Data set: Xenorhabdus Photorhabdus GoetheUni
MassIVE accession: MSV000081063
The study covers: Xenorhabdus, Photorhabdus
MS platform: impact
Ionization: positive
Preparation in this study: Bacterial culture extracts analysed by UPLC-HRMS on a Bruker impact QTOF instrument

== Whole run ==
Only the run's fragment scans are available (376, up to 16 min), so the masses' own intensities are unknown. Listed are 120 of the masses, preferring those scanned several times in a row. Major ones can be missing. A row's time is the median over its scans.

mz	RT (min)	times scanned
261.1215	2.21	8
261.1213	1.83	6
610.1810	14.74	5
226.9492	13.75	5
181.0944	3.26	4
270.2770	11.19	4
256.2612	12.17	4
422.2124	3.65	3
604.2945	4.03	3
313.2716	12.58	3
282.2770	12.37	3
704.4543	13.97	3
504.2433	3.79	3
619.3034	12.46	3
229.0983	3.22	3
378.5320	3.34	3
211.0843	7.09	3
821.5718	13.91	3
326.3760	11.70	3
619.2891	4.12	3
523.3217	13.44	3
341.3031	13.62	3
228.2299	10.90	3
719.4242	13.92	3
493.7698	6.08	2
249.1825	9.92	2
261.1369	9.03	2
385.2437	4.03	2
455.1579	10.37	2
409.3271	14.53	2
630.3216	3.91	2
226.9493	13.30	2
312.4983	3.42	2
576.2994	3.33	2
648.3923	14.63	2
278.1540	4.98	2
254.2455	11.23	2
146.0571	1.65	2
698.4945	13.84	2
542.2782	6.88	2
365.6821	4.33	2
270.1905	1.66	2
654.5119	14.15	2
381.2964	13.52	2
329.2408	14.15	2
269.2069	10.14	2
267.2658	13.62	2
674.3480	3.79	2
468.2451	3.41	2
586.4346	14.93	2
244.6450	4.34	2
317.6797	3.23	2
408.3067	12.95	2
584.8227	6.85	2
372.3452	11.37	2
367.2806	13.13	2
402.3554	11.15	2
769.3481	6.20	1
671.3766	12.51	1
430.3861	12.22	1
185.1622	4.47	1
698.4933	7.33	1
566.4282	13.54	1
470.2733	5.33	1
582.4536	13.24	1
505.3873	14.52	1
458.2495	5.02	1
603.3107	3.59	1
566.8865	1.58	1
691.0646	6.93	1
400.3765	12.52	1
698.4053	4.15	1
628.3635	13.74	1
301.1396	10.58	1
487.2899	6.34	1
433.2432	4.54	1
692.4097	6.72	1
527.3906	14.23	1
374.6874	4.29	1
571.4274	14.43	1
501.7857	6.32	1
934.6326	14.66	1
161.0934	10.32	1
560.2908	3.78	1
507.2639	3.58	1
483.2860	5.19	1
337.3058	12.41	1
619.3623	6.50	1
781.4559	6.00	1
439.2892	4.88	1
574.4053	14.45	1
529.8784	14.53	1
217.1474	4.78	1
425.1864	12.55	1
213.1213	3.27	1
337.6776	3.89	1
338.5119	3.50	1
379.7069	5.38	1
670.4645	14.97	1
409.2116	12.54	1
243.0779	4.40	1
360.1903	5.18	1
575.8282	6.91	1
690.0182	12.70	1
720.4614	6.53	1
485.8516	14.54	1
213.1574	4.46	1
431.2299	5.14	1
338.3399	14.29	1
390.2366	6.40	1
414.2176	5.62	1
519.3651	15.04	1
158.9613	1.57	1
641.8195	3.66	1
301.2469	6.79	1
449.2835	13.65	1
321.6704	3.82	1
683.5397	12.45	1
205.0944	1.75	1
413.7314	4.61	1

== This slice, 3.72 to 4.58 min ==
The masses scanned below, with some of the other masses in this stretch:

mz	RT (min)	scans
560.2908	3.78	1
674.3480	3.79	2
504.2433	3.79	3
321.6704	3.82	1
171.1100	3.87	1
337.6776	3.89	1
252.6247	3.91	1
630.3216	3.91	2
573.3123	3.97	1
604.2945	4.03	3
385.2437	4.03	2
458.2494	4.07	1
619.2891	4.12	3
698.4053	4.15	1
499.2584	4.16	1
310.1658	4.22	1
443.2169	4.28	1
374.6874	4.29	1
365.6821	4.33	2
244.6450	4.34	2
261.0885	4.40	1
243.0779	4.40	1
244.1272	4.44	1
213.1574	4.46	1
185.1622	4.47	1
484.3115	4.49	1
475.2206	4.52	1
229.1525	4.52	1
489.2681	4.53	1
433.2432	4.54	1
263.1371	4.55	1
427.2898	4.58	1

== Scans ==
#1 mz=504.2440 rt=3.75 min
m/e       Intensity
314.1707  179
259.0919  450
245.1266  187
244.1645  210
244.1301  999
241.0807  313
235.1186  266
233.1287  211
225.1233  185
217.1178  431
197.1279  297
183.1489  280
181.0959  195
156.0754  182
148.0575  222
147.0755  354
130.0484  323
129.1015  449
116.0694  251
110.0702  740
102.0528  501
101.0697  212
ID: C24H34N5O7+; most likely C24H33N5O7 as [M+H]+. No structure assigned. Class: Polypeptides. A better scan would help confirm this.
Chance of each structure for C24H33N5O7 [M+H]+: NC(=O)CCC(NC(=O)C1CCCN1C(=O)C(Cc1ccc(O)cc1)NC(=O)C1CCCN1)C(=O)O (in silico) (0.17); not listed (0.83)

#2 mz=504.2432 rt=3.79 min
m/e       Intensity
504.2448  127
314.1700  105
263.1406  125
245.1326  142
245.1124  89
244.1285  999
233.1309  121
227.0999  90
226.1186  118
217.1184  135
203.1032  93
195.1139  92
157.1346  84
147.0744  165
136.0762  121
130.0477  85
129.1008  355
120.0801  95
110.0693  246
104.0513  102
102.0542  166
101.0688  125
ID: C24H34N5O7+; most likely C24H33N5O7 as [M+H]+. No structure assigned. Class: Polypeptides. A better scan would help confirm this.
Chance of each structure for C24H33N5O7 [M+H]+: NC(=O)CCC(NC(=O)C1CCCN1C(=O)C(Cc1ccc(O)cc1)NC(=O)C1CCCN1)C(=O)O (in silico) (0.17); not listed (0.83)

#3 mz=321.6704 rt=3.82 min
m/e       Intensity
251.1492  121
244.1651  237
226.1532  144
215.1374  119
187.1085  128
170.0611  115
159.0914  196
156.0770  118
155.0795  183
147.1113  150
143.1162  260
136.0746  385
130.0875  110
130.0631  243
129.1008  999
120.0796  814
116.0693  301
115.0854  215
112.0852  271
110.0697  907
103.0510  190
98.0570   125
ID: Low-mass fragments fit 116.0693 C5H10NO2+, 115.0854 C5H11N2O+.

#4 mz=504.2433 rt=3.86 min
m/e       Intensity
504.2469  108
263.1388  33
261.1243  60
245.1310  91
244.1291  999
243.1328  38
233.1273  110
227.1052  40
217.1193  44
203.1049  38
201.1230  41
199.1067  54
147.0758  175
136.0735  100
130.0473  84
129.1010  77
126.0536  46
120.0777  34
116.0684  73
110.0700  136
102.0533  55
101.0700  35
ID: C24H34N5O7+; most likely C24H33N5O7 as [M+H]+. No structure assigned. Class: Polypeptides. A better scan would help confirm this.
Chance of each structure for C24H33N5O7 [M+H]+: NC(=O)CCC(NC(=O)C1CCCN1C(=O)C(Cc1ccc(O)cc1)NC(=O)C1CCCN1)C(=O)O (in silico) (0.19); not listed (0.81)

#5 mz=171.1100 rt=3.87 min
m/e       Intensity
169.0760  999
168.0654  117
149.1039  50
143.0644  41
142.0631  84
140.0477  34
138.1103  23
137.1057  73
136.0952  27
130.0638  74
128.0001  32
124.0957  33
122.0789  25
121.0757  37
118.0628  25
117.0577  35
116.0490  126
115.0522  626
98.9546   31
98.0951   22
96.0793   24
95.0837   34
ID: Ion formula probably C8H15N2O2+. Much of the strong signal is not assigned to this ion.

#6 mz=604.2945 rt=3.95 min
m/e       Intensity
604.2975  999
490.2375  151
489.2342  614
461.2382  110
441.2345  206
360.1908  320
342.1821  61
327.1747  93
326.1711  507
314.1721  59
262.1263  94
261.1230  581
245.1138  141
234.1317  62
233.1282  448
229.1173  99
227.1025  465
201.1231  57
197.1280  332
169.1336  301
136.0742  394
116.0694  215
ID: Assigned product ions: 489.2342 C24H33N4O7+, 245.1138 C15H17O3+, 197.1280 C10H17N2O2+, 169.1336 C9H17N2O+, 136.0742 C8H10NO+, 116.0694 C5H10NO2+. [M+H]+ of C29H41N5O9; probably beta-casochemotide-1, CC(C)C(NC(=O)C1CCCN1C(=O)C(N)Cc1ccc(O)cc1)C(=O)NC(CCC(=O)O)C(=O)N1CCCC1C(=O)O or a near isomer. Class: Polypeptides.

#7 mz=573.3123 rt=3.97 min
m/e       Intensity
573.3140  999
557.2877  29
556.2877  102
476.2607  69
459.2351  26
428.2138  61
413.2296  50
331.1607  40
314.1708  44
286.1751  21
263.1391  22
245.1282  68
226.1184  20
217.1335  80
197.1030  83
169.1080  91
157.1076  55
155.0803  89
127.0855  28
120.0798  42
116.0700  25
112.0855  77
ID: Fragment formulas: 556.2877 C27H38N7O6+, 217.1335 C13H17N2O+, 155.0803 C7H11N2O2+. Tentatively NC(N)=NCCCC(N)C(=O)NCC(=O)N1CCCC1C(=O)NC(Cc1ccccc1)C(=O)N1CCCC1C(=O)O or a related isomer (C27H40N8O6, [M+H]+). Class: Polypeptides.
Chance of each structure for C27H40N8O6 [M+H]+: NC(N)=NCCCC(N)C(=O)NCC(=O)N1CCCC1C(=O)NC(Cc1ccccc1)C(=O)N1CCCC1C(=O)O (0.10); not listed (0.90)

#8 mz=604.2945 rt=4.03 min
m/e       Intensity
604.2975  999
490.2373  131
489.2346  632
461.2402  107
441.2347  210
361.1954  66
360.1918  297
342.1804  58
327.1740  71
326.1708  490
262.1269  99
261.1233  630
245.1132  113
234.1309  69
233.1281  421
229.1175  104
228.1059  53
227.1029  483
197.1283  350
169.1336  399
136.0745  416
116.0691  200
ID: [M+H]+ of C29H41N5O9; probably beta-casochemotide-1, CC(C)C(NC(=O)C1CCCN1C(=O)C(N)Cc1ccc(O)cc1)C(=O)NC(CCC(=O)O)C(=O)N1CCCC1C(=O)O or a near isomer. Class: Polypeptides.

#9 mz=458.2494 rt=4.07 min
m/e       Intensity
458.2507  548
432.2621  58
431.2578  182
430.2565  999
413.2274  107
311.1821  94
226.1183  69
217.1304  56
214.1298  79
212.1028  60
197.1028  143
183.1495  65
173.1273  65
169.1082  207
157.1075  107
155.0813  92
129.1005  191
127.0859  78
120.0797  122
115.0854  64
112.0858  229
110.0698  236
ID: Mass differences fit CH3NO to 413.2274. Low-mass fragments fit 115.0854 C5H11N2O+.

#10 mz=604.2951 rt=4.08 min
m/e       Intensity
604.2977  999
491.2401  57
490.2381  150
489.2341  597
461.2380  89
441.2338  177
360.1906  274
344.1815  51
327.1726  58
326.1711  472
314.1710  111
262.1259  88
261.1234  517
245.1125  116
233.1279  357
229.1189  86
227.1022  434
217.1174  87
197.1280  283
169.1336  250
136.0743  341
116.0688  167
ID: [M+H]+ of C29H41N5O9; probably beta-casochemotide-1, CC(C)C(NC(=O)C1CCCN1C(=O)C(N)Cc1ccc(O)cc1)C(=O)NC(CCC(=O)O)C(=O)N1CCCC1C(=O)O or a near isomer. Class: Polypeptides.

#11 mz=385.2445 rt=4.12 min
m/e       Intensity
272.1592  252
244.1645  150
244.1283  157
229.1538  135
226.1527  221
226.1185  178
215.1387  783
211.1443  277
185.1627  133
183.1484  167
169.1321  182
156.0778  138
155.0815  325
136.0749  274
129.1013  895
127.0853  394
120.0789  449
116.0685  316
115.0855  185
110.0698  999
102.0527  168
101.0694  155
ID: C18H33N4O5+; most likely C18H32N4O5 as [M+H]+. No structure assigned. A better scan would help confirm this.
Chance of each structure for C18H32N4O5 [M+H]+: CC(C)CC(N)C(=O)NCC(=O)N1CCCC1C(=O)NC(C(=O)O)C(C)C (in silico) (0.07); CCC(C)C(N)C(=O)NCC(=O)N1CCCC1C(=O)NC(C(=O)O)C(C)C (in silico) (0.05); not listed (0.88)

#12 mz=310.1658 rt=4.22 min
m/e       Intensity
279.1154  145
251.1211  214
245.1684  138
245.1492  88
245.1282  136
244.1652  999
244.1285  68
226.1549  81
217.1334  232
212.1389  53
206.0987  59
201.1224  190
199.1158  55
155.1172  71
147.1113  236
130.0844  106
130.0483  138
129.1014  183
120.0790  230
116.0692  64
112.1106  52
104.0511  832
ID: Low-mass fragments fit 116.0692 C5H10NO2+, 112.1106 C7H14N+.

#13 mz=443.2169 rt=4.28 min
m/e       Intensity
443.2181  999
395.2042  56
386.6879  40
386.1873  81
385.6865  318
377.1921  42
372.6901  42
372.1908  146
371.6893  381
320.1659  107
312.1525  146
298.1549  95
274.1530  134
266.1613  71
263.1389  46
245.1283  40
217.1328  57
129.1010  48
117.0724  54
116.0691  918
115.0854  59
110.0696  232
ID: Low-mass fragments fit 116.0691 C5H10NO2+, 115.0854 C5H11N2O+.

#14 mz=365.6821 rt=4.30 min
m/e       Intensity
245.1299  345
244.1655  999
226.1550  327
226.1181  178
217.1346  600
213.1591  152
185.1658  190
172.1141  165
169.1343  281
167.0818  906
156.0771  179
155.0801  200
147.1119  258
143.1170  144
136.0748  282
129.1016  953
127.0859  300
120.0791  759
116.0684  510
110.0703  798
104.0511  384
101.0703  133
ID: Low-mass fragments fit 116.0684 C5H10NO2+, 101.0703 C4H9N2O+.

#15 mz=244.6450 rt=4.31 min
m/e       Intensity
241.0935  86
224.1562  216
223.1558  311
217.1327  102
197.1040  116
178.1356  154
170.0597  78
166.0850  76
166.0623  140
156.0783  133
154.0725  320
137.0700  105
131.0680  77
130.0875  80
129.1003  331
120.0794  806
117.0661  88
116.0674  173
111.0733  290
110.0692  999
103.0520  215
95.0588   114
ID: No annotation.

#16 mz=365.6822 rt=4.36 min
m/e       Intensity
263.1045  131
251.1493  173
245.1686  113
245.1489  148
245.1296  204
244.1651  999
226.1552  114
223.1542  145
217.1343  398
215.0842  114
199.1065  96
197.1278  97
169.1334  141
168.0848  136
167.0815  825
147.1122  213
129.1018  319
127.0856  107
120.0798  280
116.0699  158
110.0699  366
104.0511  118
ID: Low-mass fragments fit 116.0699 C5H10NO2+.

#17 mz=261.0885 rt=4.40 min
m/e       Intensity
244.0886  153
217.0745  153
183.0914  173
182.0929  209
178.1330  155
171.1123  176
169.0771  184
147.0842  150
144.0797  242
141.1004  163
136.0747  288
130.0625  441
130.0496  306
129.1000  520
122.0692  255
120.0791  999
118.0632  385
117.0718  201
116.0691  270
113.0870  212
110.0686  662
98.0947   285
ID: Low-mass fragments fit 116.0691 C5H10NO2+, 98.0947 C6H12N+.

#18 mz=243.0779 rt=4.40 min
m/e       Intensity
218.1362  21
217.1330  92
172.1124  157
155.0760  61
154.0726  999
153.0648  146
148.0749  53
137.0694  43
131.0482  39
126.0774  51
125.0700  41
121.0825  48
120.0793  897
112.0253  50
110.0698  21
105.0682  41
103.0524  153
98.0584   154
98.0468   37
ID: Formula candidates: C10H15N2O3S+ 0.55. If right, neutral C10H14N2O3S, [M+H]+.

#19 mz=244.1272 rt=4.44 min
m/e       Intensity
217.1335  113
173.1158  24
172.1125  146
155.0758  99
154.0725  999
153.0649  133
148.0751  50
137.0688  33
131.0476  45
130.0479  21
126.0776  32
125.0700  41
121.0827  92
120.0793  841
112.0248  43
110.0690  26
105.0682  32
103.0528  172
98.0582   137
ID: Ion formula probably C10H18N3O4+. Possibly formed in the source.

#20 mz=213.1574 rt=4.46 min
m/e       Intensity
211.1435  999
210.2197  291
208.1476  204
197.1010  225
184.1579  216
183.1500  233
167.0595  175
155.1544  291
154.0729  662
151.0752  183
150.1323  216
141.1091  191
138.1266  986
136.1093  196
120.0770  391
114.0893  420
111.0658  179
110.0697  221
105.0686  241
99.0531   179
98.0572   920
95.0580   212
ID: Ion formula probably C11H21N2O2+. A better scan would help confirm this.

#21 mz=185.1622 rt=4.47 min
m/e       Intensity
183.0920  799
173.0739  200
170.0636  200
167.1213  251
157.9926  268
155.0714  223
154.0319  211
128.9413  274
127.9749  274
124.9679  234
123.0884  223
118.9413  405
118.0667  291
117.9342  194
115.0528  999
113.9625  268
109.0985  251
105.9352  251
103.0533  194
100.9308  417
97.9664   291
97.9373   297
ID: Ion formula probably C10H21N2O+. A better scan would help confirm this. Much of the strong signal is not assigned to this ion.

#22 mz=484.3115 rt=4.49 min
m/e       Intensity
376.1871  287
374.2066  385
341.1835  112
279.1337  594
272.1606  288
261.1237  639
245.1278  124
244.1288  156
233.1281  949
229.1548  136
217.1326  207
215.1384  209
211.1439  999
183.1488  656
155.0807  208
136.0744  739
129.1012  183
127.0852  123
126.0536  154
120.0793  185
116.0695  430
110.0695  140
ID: Low-mass fragments fit 116.0695 C5H10NO2+.

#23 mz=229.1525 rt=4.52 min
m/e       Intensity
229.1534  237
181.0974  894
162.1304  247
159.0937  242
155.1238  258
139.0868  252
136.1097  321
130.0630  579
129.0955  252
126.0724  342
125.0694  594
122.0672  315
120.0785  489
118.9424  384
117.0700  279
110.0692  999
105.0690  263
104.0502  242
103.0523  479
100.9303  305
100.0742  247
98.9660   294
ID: Low-mass fragments fit 139.0868 C7H11N2O+.

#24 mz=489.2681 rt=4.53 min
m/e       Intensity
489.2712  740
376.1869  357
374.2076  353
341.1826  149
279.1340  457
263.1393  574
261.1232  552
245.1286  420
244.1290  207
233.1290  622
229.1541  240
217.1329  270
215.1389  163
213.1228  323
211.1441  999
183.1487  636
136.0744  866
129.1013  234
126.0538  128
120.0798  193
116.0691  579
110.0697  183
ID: Tentatively CC(C)CC(N)C(=O)N1CCCC1C(=O)NC(Cc1ccc(O)cc1)C(=O)N1CCCC1C(=O)O or a related isomer (C25H36N4O6, [M+H]+).
Chance of each structure for C25H36N4O6 [M+H]+: CC(C)CC(N)C(=O)N1CCCC1C(=O)NC(Cc1ccc(O)cc1)C(=O)N1CCCC1C(=O)O (0.34); CCC(C)C(N)C(=O)N1CCCC1C(=O)NC(Cc1ccc(O)cc1)C(=O)N1CCCC1C(=O)O (in silico) (0.06); not listed (0.60)

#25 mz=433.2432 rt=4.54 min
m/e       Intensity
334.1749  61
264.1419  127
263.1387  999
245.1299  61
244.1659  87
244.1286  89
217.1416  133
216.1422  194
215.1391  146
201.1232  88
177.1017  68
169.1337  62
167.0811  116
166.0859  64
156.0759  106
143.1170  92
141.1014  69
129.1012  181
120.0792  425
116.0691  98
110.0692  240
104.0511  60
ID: Tentatively CC(N)C(=O)NC(C(=O)N1CCCC1C(=O)NC(Cc1ccccc1)C(=O)O)C(C)C or a related isomer (C22H32N4O5, [M+H]+).
Chance of each structure for C22H32N4O5 [M+H]+: CC(N)C(=O)NC(C(=O)N1CCCC1C(=O)NC(Cc1ccccc1)C(=O)O)C(C)C (0.12); CC(NC(=O)C(N)C(C)C)C(=O)N1CCCC1C(=O)NC(Cc1ccccc1)C(=O)O (in silico) (0.04); not listed (0.84)

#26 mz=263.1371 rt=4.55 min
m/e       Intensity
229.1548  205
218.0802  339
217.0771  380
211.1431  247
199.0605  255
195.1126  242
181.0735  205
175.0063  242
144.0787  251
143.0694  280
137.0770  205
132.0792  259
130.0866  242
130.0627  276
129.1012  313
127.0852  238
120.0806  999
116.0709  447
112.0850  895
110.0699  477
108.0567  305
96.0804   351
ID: Mass differences fit C2H7N to 218.0802. Low-mass fragments fit 130.0866 C6H12NO2+, 116.0709 C5H10NO2+, 96.0804 C6H10N+.

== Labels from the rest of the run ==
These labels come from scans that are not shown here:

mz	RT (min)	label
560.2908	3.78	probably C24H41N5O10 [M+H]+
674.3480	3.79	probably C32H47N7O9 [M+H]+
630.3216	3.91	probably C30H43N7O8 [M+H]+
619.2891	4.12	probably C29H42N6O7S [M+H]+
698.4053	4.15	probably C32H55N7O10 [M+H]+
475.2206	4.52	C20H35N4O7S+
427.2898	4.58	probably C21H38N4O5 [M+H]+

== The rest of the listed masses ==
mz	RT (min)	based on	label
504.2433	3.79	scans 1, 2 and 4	probably C24H33N5O7 [M+H]+
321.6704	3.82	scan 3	unlabelled
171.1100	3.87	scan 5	tentatively C8H15N2O2+ (the spectrum may be mixed)
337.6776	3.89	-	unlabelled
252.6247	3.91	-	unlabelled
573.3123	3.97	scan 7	tentatively NC(N)=NCCCC(N)C(=O)NCC(=O)N1CCCC1C(=O)NC(Cc1ccccc1)C(=O)N1CCCC1C(=O)O or an isomer, C27H40N8O6 [M+H]+
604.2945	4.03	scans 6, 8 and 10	likely beta-casochemotide-1 or an isomer, C29H41N5O9 [M+H]+
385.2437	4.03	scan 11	probably C18H32N4O5 [M+H]+
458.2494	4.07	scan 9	unlabelled
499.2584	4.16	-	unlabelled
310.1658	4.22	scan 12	unlabelled
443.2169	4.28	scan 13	unlabelled
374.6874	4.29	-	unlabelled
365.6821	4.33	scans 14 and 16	unlabelled
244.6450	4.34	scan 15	unlabelled
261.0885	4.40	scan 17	unlabelled
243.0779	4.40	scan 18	unlabelled
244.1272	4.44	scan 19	tentatively C10H18N3O4+
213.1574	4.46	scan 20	tentatively C11H21N2O2+
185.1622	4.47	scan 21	tentatively C10H21N2O+ (the spectrum may be mixed)
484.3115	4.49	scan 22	unlabelled
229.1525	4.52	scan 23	unlabelled
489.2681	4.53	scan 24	tentatively CC(C)CC(N)C(=O)N1CCCC1C(=O)NC(Cc1ccc(O)cc1)C(=O)N1CCCC1C(=O)O or an isomer, C25H36N4O6 [M+H]+
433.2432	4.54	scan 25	tentatively CC(N)C(=O)NC(C(=O)N1CCCC1C(=O)NC(Cc1ccccc1)C(=O)O)C(C)C or an isomer, C22H32N4O5 [M+H]+
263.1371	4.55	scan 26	unlabelled